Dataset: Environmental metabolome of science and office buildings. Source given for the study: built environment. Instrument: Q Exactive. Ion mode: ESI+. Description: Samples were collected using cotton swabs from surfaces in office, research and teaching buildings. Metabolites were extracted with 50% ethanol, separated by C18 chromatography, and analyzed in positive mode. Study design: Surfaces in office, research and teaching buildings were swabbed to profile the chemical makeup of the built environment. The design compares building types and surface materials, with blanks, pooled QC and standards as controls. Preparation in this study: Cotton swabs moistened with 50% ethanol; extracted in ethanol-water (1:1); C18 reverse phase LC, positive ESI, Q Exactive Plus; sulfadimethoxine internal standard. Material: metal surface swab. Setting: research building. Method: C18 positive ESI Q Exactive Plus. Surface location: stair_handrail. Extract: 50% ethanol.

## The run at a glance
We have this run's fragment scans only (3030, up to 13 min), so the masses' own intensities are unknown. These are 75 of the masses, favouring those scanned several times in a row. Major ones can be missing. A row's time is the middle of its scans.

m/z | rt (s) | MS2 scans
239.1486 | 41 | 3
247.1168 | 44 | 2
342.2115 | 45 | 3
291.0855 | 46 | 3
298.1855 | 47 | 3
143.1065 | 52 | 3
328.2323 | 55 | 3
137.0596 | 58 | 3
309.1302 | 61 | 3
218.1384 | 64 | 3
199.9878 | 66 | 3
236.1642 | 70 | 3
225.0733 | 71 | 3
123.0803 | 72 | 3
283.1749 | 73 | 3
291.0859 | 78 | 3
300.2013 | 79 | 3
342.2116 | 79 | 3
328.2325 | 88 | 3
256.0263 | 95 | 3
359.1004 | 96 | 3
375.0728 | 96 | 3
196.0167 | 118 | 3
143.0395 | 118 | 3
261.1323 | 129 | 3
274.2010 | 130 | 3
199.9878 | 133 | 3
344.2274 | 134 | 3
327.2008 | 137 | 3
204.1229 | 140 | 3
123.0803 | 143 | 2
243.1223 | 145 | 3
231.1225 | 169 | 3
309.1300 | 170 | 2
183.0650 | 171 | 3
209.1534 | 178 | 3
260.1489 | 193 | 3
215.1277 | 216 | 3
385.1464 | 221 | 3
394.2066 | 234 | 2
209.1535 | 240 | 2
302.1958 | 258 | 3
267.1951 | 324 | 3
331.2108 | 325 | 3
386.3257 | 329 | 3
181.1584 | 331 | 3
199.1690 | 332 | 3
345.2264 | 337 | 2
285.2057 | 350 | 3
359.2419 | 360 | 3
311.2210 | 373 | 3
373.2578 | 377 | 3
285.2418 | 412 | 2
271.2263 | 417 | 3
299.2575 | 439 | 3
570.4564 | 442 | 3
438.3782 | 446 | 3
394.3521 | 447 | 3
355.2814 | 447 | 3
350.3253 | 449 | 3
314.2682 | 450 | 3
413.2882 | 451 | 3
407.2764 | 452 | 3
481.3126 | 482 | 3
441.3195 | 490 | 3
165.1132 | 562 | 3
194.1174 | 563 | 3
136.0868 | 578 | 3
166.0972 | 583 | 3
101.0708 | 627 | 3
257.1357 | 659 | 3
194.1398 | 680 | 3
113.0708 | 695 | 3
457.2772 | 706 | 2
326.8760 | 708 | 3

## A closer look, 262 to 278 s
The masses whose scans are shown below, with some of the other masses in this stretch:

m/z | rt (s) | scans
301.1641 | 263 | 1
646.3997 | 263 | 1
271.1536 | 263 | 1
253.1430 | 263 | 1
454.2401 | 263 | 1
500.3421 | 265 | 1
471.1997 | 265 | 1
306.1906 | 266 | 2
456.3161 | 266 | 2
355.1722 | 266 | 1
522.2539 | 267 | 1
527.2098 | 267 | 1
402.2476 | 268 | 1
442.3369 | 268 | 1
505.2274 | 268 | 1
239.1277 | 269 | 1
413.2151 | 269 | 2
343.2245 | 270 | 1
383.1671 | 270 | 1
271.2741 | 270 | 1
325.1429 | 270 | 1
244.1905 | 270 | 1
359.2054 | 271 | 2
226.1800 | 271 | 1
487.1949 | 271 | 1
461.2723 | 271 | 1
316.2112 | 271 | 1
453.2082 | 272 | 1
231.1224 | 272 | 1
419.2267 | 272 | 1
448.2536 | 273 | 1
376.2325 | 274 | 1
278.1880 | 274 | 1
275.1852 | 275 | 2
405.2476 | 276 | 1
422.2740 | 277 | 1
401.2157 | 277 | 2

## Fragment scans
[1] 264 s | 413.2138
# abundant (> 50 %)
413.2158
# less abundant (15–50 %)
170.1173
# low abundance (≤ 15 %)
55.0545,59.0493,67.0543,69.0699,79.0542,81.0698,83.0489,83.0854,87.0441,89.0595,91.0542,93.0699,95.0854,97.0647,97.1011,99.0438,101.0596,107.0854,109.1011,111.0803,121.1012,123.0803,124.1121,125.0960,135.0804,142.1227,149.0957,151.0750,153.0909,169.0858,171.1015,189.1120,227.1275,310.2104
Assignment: C19H34NaO8+; most likely C19H34O8 as [M+Na]+. No structure assigned. A better scan would help confirm this.
Annotated peaks: 55.0545: C4H7+ | 59.0493: C3H7O+ | 67.0543: C5H7+ | 69.0699: C5H9+ | 79.0542: C6H7+ | 81.0698: C6H9+ | 83.0489: C5H7O+ | 83.0854: C6H11+ | 87.0441: C4H7O2+ | 89.0595: C4H9O2+ | 91.0542: C7H7+ | 93.0699: C7H9+ | 95.0854: C7H11+ | 97.0647: C6H9O+ | 97.1011: C7H13+ | 99.0438: C5H7O2+ | 101.0596: C5H9O2+ | 107.0854: C8H11+ | 109.1011: C8H13+ | 111.0803: C7H11O+ | 121.1012: C9H13+ | 123.0803: C8H11O+ | 125.0960: C8H13O+ | 135.0804: C9H11O+ | 149.0957: C10H13O+ | 151.0750: C9H11O2+ | 153.0909: C9H13O2+ | 169.0858: C9H13O3+ | 171.1015: C9H15O3+ | 189.1120: C9H17O4+ | 227.1275: C12H19O4+ | 413.2158: C19H34NaO8+ (precursor)

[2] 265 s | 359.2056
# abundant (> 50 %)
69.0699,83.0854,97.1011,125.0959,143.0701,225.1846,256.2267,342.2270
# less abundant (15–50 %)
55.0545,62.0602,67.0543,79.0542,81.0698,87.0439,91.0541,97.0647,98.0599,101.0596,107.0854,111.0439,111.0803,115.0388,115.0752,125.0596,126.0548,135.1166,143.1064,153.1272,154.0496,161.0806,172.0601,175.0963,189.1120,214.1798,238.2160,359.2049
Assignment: Best ion formula, uncertain: C18H31O7+. This ion alone may not settle the call.
Annotated peaks: 55.0545: C4H7+ | 67.0543: C5H7+ | 69.0699: C5H9+ | 79.0542: C6H7+ | 81.0698: C6H9+ | 83.0854: C6H11+ | 87.0439: C4H7O2+ | 91.0541: C7H7+ | 97.0647: C6H9O+ | 97.1011: C7H13+ | 101.0596: C5H9O2+ | 107.0854: C8H11+ | 111.0439: C6H7O2+ | 111.0803: C7H11O+ | 115.0388: C5H7O3+ | 115.0752: C6H11O2+ | 125.0596: C7H9O2+ | 125.0959: C8H13O+ | 135.1166: C10H15+ | 143.0701: C7H11O3+ | 143.1064: C8H15O2+ | 153.1272: C10H17O+ | 161.0806: C7H13O4+ | 175.0963: C8H15O4+ | 189.1120: C9H17O4+ | 225.1846: C14H25O2+ | 359.2049: C18H31O7+ (precursor)

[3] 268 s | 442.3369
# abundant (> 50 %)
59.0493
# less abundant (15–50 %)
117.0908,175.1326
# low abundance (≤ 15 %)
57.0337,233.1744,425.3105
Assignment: Likely PPG (7), CC(O)COC(C)COC(C)COC(C)COC(C)COC(C)COC(C)CO (C21H44O8, [M+NH4]+). Likely class: Organooxygen compounds.
Structure candidates for C21H44O8 [M+NH4]+, most likely first: PPG (7), CC(O)COC(C)COC(C)COC(C)COC(C)COC(C)COC(C)CO: 86% | CC(O)COCC(C)OCC(C)OCC(C)OCC(C)OCC(C)OCC(C)O: 3% | none of these: 11%
Annotated peaks: 57.0337: C3H5O+ | 59.0493: C3H7O+ | 117.0908: C6H13O2+ | 175.1326: C9H19O3+ | 233.1744: C12H25O4+ | 425.3105: C21H45O8+ loss of NH3

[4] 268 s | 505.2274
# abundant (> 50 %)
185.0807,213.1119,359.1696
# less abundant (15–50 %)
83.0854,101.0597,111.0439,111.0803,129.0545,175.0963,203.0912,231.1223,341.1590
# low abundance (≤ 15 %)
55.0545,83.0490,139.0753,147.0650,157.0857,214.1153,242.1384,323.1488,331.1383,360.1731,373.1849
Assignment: Best ion formula, uncertain: C23H37O12+.
Annotated peaks: 55.0545: C4H7+ | 83.0490: C5H7O+ | 83.0854: C6H11+ | 101.0597: C5H9O2+ | 111.0439: C6H7O2+ | 111.0803: C7H11O+ | 129.0545: C6H9O3+ | 139.0753: C8H11O2+ | 147.0650: C6H11O4+ | 157.0857: C8H13O3+ | 175.0963: C8H15O4+ | 185.0807: C9H13O4+ | 203.0912: C9H15O5+ | 213.1119: C11H17O4+ | 231.1223: C11H19O5+ | 323.1488: C17H23O6+ | 331.1383: C15H23O8+ | 341.1590: C17H25O7+ | 359.1696: C17H27O8+ | 373.1849: C18H29O8+

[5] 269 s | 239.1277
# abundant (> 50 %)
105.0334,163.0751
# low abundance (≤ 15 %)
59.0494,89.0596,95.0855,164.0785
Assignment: C13H19O4+; most likely C13H18O4 as [M+H]+. No structure assigned. Likely class: Benzene and substituted derivatives.
Annotated peaks: 59.0494: C3H7O+ | 89.0596: C4H9O2+ | 95.0855: C7H11+ | 105.0334: C7H5O+ | 163.0751: C10H11O2+ loss of C3H8O2

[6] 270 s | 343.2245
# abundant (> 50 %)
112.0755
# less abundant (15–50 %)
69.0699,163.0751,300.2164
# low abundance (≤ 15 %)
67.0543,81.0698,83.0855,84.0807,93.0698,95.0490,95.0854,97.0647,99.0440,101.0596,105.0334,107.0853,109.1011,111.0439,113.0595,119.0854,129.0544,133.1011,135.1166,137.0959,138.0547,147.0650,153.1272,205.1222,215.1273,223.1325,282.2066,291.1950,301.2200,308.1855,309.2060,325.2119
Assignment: Low-mass fragments fit 153.1272 C10H17O+, 138.0547 C7H8NO2+, 137.0959 C9H13O+, 135.1166 C10H15+, 129.0544 C6H9O3+, 119.0854 C9H11+, 113.0595 C6H9O2+, 112.0755 C6H10NO+, 111.0439 C6H7O2+, 109.1011 C8H13+, 107.0853 C8H11+, 101.0596 C5H9O2+, 99.0440 C5H7O2+, 95.0854 C7H11+, 95.0490 C6H7O+, 93.0698 C7H9+, 84.0807 C5H10N+, 83.0855 C6H11+, 81.0698 C6H9+, 69.0699 C5H9+, 67.0543 C5H7+. No formula scored well. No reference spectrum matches.

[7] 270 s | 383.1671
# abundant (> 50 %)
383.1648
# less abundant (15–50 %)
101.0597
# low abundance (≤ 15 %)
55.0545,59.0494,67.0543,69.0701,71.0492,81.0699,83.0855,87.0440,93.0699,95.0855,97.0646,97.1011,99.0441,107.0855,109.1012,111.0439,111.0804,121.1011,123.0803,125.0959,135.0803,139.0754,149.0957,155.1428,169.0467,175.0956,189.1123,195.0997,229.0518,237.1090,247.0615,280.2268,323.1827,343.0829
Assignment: Neutral losses: C6H10O4 to 237.1090. Low-mass fragments fit 155.1428 C10H19O+, 149.0957 C10H13O+, 139.0754 C8H11O2+, 135.0803 C9H11O+, 125.0959 C8H13O+, 123.0803 C8H11O+, 121.1011 C9H13+, 111.0804 C7H11O+, 111.0439 C6H7O2+, 109.1012 C8H13+, 107.0855 C8H11+, 101.0597 C5H9O2+, 99.0441 C5H7O2+, 97.1011 C7H13+, 97.0646 C6H9O+, 95.0855 C7H11+, 93.0699 C7H9+, 87.0440 C4H7O2+, 83.0855 C6H11+, 81.0699 C6H9+, 71.0492 C4H7O+, 69.0701 C5H9+, 67.0543 C5H7+, 59.0494 C3H7O+, 55.0545 C4H7+. No formula scored well. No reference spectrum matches.

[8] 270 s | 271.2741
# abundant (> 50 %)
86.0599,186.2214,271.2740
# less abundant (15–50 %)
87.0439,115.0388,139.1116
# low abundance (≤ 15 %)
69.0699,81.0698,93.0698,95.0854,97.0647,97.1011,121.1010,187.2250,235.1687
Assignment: Best ion formula, uncertain: C16H35N2O+.
Structure candidates for C16H35N2O [M]+, most likely first: CCCCCCCCCC[N+](C)(C)CCNC(C)=O (in silico): 11% | none of these: 89%
Annotated peaks: 69.0699: C5H9+ | 81.0698: C6H9+ | 86.0599: C4H8NO+ | 93.0698: C7H9+ | 95.0854: C7H11+ | 97.0647: C6H9O+ | 97.1011: C7H13+ | 121.1010: C9H13+ | 139.1116: C9H15O+ | 186.2214: C12H28N+ loss of C4H7NO | 271.2740: C16H35N2O+ (precursor)

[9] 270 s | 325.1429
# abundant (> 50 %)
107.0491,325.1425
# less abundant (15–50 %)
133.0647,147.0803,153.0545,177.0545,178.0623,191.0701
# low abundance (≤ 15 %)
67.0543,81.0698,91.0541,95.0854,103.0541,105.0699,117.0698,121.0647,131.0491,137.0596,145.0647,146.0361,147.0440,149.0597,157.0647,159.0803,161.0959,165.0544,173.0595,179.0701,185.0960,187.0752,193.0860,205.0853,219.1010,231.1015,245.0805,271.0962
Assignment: The ion is C20H21O4+.
Annotated peaks: 67.0543: C5H7+ | 81.0698: C6H9+ | 91.0541: C7H7+ | 95.0854: C7H11+ | 103.0541: C8H7+ | 105.0699: C8H9+ | 107.0491: C7H7O+ | 117.0698: C9H9+ | 121.0647: C8H9O+ | 131.0491: C9H7O+ | 133.0647: C9H9O+ | 137.0596: C8H9O2+ | 145.0647: C10H9O+ | 146.0361: C9H6O2+• | 147.0440: C9H7O2+ | 147.0803: C10H11O+ | 149.0597: C9H9O2+ | 153.0545: C8H9O3+ | 157.0647: C11H9O+ | 159.0803: C11H11O+ | 161.0959: C11H13O+ | 165.0544: C9H9O3+ | 173.0595: C11H9O2+ | 177.0545: C10H9O3+ | 178.0623: C10H10O3+• | 179.0701: C10H11O3+ | 185.0960: C13H13O+ | 187.0752: C12H11O2+ | 191.0701: C11H11O3+ | 193.0860: C11H13O3+ | 205.0853: C12H13O3+ | 219.1010: C13H15O3+ | 231.1015: C14H15O3+ loss of C6H6O | 245.0805: C14H13O4+ loss of C6H8 | 271.0962: C16H15O4+ loss of C4H6 | 325.1425: C20H21O4+ (precursor)

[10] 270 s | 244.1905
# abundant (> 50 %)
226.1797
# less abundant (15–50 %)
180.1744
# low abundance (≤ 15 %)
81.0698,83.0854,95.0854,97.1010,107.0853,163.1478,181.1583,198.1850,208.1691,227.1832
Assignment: C13H26NO3+; most likely C13H25NO3 as [M+H]+. No structure assigned.
Structure candidates for C13H25NO3 [M+H]+, most likely first: 13-amino-13-oxotridecanoic acid, NC(=O)CCCCCCCCCCCC(=O)O (in silico): 21% | none of these: 79%
Annotated peaks: 81.0698: C6H9+ | 83.0854: C6H11+ | 95.0854: C7H11+ | 97.1010: C7H13+ | 107.0853: C8H11+ | 163.1478: C12H19+ | 180.1744: C12H22N+ loss of CH2O2 + H2O | 181.1583: C12H21O+ loss of CH5NO2 | 198.1850: C12H24NO+ loss of CH2O2 | 208.1691: C13H22NO+ loss of 2 H2O | 226.1797: C13H24NO2+ loss of H2O

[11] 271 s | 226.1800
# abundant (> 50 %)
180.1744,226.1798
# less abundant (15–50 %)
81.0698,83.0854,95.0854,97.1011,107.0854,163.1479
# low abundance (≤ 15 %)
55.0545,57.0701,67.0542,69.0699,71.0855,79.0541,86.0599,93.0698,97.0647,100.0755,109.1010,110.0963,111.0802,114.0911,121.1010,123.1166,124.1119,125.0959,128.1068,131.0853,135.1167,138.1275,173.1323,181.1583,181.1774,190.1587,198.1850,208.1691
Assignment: The ion is C13H24NO2+.
Annotated peaks: 55.0545: C4H7+ | 57.0701: C4H9+ | 67.0542: C5H7+ | 69.0699: C5H9+ | 71.0855: C5H11+ | 79.0541: C6H7+ | 81.0698: C6H9+ | 83.0854: C6H11+ | 86.0599: C4H8NO+ | 93.0698: C7H9+ | 95.0854: C7H11+ | 97.0647: C6H9O+ | 97.1011: C7H13+ | 100.0755: C5H10NO+ | 107.0854: C8H11+ | 109.1010: C8H13+ | 110.0963: C7H12N+ | 111.0802: C7H11O+ | 114.0911: C6H12NO+ | 121.1010: C9H13+ | 123.1166: C9H15+ | 124.1119: C8H14N+ | 125.0959: C8H13O+ | 128.1068: C7H14NO+ loss of C6H10O | 131.0853: C10H11+ | 135.1167: C10H15+ loss of C3H9NO2 | 138.1275: C9H16N+ loss of C4H8O2 | 163.1479: C12H19+ loss of CH5NO2 | 173.1323: C13H17+ loss of 2 H2O + NH3 | 180.1744: C12H22N+ loss of CH2O2 | 181.1583: C12H21O+ loss of CH3NO | 190.1587: C13H20N+ loss of 2 H2O | 198.1850: C12H24NO+ loss of CO | 208.1691: C13H22NO+ loss of H2O | 226.1798: C13H24NO2+ (precursor)

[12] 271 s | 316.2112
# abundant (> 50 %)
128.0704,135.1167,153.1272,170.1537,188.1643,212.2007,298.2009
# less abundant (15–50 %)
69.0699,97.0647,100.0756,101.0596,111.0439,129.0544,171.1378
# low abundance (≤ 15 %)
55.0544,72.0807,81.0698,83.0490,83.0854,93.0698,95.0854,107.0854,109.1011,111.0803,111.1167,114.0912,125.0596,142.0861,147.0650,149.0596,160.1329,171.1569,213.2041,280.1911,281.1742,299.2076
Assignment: C16H30NO5+; most likely C16H29NO5 as [M+H]+. No structure assigned.
Annotated peaks: 55.0544: C4H7+ | 69.0699: C5H9+ | 72.0807: C4H10N+ | 81.0698: C6H9+ | 83.0490: C5H7O+ | 83.0854: C6H11+ | 93.0698: C7H9+ | 95.0854: C7H11+ | 97.0647: C6H9O+ | 100.0756: C5H10NO+ | 101.0596: C5H9O2+ | 107.0854: C8H11+ | 109.1011: C8H13+ | 111.0439: C6H7O2+ | 111.0803: C7H11O+ | 111.1167: C8H15+ | 114.0912: C6H12NO+ | 125.0596: C7H9O2+ | 128.0704: C6H10NO2+ | 129.0544: C6H9O3+ | 135.1167: C10H15+ | 142.0861: C7H12NO2+ | 147.0650: C6H11O4+ | 149.0596: C9H9O2+ | 153.1272: C10H17O+ | 160.1329: C8H18NO2+ | 170.1537: C10H20NO+ | 171.1378: C10H19O2+ | 188.1643: C10H22NO2+ | 212.2007: C13H26NO+ | 280.1911: C16H26NO3+ loss of 2 H2O | 281.1742: C16H25O4+ loss of H2O + NH3 | 298.2009: C16H28NO4+ loss of H2O

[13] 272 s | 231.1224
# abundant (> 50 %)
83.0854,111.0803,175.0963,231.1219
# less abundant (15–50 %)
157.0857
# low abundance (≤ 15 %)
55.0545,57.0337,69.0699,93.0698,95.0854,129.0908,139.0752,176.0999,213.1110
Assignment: The ion is C11H19O5+.
Annotated peaks: 55.0545: C4H7+ | 57.0337: C3H5O+ | 69.0699: C5H9+ | 83.0854: C6H11+ | 93.0698: C7H9+ | 95.0854: C7H11+ | 111.0803: C7H11O+ | 129.0908: C7H13O2+ | 139.0752: C8H11O2+ loss of C3H8O3 | 157.0857: C8H13O3+ loss of C3H6O2 | 175.0963: C8H15O4+ loss of C3H4O | 213.1110: C11H17O4+ loss of H2O | 231.1219: C11H19O5+ (precursor)

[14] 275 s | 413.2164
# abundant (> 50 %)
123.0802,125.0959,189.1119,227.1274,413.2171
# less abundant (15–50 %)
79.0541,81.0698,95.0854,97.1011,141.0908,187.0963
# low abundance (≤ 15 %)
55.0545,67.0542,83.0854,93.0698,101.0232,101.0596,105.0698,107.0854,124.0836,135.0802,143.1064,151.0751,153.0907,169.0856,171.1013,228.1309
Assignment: The ion is C21H33O8+. This ion alone may not settle the call.
Annotated peaks: 55.0545: C4H7+ | 67.0542: C5H7+ | 79.0541: C6H7+ | 81.0698: C6H9+ | 83.0854: C6H11+ | 93.0698: C7H9+ | 95.0854: C7H11+ | 97.1011: C7H13+ | 101.0232: C4H5O3+ | 101.0596: C5H9O2+ | 105.0698: C8H9+ | 107.0854: C8H11+ | 123.0802: C8H11O+ | 125.0959: C8H13O+ | 135.0802: C9H11O+ | 141.0908: C8H13O2+ | 143.1064: C8H15O2+ | 151.0751: C9H11O2+ | 153.0907: C9H13O2+ | 169.0856: C9H13O3+ | 171.1013: C9H15O3+ | 187.0963: C9H15O4+ | 189.1119: C9H17O4+ | 227.1274: C12H19O4+ | 413.2171: C21H33O8+ (precursor)

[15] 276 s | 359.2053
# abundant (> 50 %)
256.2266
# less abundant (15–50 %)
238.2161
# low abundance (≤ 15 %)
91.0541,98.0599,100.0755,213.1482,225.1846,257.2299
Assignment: Best ion formula, uncertain: C18H31O7+. This ion alone may not settle the call. Much of the strong signal is not assigned to this ion.

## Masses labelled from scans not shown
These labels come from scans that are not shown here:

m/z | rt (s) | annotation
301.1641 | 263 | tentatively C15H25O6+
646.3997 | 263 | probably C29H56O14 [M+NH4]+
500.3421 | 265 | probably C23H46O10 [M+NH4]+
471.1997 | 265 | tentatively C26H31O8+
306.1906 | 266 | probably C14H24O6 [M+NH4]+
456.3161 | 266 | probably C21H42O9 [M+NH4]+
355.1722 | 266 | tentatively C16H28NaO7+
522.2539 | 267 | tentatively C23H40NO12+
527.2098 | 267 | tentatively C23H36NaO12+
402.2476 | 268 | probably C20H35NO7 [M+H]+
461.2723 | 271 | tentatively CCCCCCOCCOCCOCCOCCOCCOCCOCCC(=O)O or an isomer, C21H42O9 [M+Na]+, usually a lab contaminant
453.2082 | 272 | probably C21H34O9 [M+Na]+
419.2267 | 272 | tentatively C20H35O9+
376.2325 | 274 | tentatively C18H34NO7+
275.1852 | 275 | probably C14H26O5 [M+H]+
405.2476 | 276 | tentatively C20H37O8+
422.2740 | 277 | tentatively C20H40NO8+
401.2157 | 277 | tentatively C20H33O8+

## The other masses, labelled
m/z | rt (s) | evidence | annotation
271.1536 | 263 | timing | probably [M+H-H2O]+ of the molecule that gives 306.1906 (C14H24O6)
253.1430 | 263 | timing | probably [M+H-2H2O]+ of the molecule that gives 306.1906 (C14H24O6)
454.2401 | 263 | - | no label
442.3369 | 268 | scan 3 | likely PPG (7), C21H44O8 [M+NH4]+, usually a lab contaminant
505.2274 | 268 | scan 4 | tentatively C23H37O12+
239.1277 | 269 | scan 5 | probably C13H18O4 [M+H]+
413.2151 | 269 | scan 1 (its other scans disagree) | probably C19H34O8 [M+Na]+
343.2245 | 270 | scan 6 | no label
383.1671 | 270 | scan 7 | no label
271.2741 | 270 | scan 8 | tentatively C16H35N2O+
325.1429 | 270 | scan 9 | C20H21O4+
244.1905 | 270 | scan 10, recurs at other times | probably C13H25NO3 [M+H]+ (perhaps background, or a peak's tail)
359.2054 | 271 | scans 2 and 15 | tentatively C18H31O7+
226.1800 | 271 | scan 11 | C13H24NO2+
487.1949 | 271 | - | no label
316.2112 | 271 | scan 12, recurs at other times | probably C16H29NO5 [M+H]+ (perhaps background, or a peak's tail)
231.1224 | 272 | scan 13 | C11H19O5+
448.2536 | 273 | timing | probably [M+NH4]+ of the molecule that gives 453.2082 (C21H34O9)
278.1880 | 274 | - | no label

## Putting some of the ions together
- At 266 s, 3 masses probably come from one molecule, C14H24O6: 306.1906 [M+NH4]+, 271.1536 [M+H-H2O]+ and 253.1430 [M+H-2H2O]+.
- At 272 s, 2 masses probably come from one molecule, C21H34O9: 453.2082 [M+Na]+ and 448.2536 [M+NH4]+.